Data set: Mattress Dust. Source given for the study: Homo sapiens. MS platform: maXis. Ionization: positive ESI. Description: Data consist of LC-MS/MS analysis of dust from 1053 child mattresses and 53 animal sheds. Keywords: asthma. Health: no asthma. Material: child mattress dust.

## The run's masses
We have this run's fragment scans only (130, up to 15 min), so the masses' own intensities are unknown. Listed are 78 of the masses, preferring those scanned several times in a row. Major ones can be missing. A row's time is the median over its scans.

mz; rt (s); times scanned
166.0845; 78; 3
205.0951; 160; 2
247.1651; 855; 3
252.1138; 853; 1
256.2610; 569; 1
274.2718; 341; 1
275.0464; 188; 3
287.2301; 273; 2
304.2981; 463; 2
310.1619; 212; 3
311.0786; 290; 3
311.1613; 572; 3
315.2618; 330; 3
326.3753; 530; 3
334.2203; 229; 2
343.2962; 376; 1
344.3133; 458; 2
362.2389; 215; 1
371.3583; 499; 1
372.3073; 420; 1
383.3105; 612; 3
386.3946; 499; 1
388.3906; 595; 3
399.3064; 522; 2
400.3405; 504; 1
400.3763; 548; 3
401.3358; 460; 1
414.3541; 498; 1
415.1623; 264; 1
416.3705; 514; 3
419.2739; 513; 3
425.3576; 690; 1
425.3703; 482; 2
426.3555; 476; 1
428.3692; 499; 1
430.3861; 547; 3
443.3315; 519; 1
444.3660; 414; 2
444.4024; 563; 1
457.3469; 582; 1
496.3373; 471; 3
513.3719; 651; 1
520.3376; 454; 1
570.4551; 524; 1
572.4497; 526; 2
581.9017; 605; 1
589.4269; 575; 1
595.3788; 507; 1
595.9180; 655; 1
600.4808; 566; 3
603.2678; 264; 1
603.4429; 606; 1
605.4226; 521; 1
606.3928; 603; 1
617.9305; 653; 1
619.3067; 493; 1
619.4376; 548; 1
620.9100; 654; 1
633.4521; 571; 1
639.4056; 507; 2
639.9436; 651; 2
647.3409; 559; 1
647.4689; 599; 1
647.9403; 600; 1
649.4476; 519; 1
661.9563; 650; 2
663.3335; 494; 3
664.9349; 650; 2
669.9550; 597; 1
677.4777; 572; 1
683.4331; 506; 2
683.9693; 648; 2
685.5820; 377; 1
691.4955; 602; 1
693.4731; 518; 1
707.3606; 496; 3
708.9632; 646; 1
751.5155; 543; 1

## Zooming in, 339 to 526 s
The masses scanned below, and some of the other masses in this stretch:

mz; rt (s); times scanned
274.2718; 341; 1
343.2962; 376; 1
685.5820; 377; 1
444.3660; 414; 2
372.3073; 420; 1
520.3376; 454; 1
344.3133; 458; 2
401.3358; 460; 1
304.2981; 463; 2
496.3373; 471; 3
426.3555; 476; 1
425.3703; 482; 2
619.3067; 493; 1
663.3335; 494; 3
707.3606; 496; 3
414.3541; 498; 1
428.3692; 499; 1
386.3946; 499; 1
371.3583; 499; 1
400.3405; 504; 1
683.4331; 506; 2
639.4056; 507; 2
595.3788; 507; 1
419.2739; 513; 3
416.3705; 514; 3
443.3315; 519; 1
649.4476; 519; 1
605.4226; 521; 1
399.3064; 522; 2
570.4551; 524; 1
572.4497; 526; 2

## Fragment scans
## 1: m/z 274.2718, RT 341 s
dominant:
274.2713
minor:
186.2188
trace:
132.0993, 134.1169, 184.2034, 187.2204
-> Tentative composition C16H36NO2+. A better scan would help confirm this.

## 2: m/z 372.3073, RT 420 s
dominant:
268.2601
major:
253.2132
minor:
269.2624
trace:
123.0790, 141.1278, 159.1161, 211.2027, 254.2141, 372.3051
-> Tentative composition C21H42NO4+.

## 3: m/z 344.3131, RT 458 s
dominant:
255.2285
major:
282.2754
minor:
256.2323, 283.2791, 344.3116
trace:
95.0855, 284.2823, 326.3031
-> Tentative composition C20H42NO3+. A better scan would help confirm this. Some main peaks are unassigned, so the spectrum may be mixed.

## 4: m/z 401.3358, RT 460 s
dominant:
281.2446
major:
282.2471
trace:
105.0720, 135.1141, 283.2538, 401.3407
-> Likely formula C22H44N2O4 ([M+H]+, ion C22H45N2O4+).
Peaks:
  m/z 401.3407 precursor
  m/z 281.2446 C18H33O2+
Candidates for C22H44N2O4 [M+H]+, with the chance of each:
  0.46 CCCCCCCCCCCCCCCC(=O)NCCN(CCO)CC(=O)O
  0.54 not listed

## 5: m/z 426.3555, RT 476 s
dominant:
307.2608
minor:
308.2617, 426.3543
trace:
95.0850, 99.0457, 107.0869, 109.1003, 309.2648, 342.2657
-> Tentative formulas, best first: C25H48NO4+, score 0.71. If right, neutral C25H47NO4, [M+H]+. Under C25H48NO4+: assigned ions: 342.2657 C19H36NO4+, 307.2608 C20H35O2+, 109.1003 C8H13+, 107.0869 C8H11+, 99.0457 C5H7O2+, 95.0850 C7H11+. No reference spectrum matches.

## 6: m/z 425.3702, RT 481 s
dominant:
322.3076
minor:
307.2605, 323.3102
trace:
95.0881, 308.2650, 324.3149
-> [M+H]+ of C25H48N2O3; a weak lead is CCCCCCCCC=CCCCCCCCC(=O)NCCC[N+](C)(C)CC(=O)[O-] or something close to it.
Peaks:
  m/z 322.3076 C21H40NO+
  m/z 307.2605 C20H35O2+

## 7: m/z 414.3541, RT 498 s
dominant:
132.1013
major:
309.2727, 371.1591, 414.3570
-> Tentative composition C24H48NO4+. A better scan would help confirm this.

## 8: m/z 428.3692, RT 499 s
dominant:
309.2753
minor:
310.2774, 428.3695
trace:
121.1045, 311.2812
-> [M]+ of C25H50NO4; a weak lead is CCCCCCCCC=CCCCCCCCC(=O)OCC[N+](C)(CCO)CCO or something close to it.
Peaks:
  m/z 428.3695 precursor
  m/z 309.2753 C20H37O2+

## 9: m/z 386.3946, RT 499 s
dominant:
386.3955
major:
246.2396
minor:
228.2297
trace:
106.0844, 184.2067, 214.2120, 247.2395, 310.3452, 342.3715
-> The ion is C24H52NO2+.

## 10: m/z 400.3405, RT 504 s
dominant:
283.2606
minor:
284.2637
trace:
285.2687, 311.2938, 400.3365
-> Likely 2-(2-prop-2-ynoxyethoxy)ethyl hexadecanoate, C#CCOCCOCCOC(=O)CCCCCCCCCCCCCCC or a close isomer (C23H42O4, [M+NH4]+).
Peaks:
  m/z 283.2606 C18H35O2+

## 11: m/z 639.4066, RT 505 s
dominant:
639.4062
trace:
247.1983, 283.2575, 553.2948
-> The ion is C33H60NaO10+. A better scan would help confirm this.

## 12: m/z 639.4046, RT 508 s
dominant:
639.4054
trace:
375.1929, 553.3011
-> Tentative composition C35H59O10+. A better scan would help confirm this.
Peaks:
  m/z 639.4054 precursor
  m/z 553.3011 C29H45O10+
Candidates for C35H58O10 [M+H]+, with the chance of each:
  0.12 CCCCCCC1C(=O)OC(C)C(O)C=CC=CC=CC=CC=C(C)C(O)CC(O)CC(O)CC(O)CC(O)CC(O)CC1O
  0.88 not listed

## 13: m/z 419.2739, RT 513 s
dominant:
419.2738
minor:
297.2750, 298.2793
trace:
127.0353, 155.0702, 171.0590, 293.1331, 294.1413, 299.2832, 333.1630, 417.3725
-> Tentative composition C23H40NaO5+. This ion alone may not settle the call.

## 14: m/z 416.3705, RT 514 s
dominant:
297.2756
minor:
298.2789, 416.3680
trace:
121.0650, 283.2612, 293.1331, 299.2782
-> The ion is C24H50NO4+. A better scan would help confirm this.
Peaks:
  m/z 297.2756 C19H37O2+
  m/z 283.2612 C18H35O2+
  m/z 121.0650 C8H9O+

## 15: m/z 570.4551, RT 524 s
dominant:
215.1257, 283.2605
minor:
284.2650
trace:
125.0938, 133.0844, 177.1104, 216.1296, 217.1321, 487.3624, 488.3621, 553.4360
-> Likely formula C29H60O9 ([M+NH4]+, ion C29H64NO9+). Likely class: Organooxygen compounds. A better scan would help confirm this.
Peaks:
  m/z 283.2605 C18H35O2+
  m/z 215.1257 C11H19O4+
Candidates for C29H60O9 [M+NH4]+, with the chance of each:
  0.23 CCCCCCCCCCCCCOCCOCCOCCOCCOCCOCCOCCOCCO
  0.08 CC(C)CCCCCCCCCCOCCOCCOCCOCCOCCOCCOCCOCCO
  0.69 not listed

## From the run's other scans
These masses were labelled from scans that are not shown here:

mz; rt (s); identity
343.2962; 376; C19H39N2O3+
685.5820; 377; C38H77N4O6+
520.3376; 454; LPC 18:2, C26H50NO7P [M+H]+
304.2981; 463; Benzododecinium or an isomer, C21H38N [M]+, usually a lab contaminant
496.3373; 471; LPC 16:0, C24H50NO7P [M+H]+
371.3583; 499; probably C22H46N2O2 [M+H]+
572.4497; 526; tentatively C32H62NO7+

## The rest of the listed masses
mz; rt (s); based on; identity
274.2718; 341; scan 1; tentatively C16H36NO2+
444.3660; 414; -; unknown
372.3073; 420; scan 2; tentatively C21H42NO4+
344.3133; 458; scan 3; tentatively C20H42NO3+ (the spectrum may be mixed)
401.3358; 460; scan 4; probably C22H44N2O4 [M+H]+
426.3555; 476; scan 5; unknown
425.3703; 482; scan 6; tentatively CCCCCCCCC=CCCCCCCCC(=O)NCCC[N+](C)(C)CC(=O)[O-] or an isomer, C25H48N2O3 [M+H]+, usually a lab contaminant
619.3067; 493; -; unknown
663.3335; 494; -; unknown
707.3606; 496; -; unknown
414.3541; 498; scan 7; tentatively C24H48NO4+
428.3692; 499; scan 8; tentatively CCCCCCCCC=CCCCCCCCC(=O)OCC[N+](C)(CCO)CCO or an isomer, C25H50NO4 [M]+, usually a lab contaminant
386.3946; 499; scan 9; probably C24H52NO2+
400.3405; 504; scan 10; likely 2-(2-prop-2-ynoxyethoxy)ethyl hexadecanoate or an isomer, C23H42O4 [M+NH4]+
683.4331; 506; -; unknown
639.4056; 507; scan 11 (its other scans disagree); probably C33H60NaO10+
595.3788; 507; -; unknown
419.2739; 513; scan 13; tentatively C23H40NaO5+
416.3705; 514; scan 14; probably C24H50NO4+
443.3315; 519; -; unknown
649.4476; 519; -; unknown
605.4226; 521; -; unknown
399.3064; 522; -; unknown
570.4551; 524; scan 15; probably C29H60O9 [M+NH4]+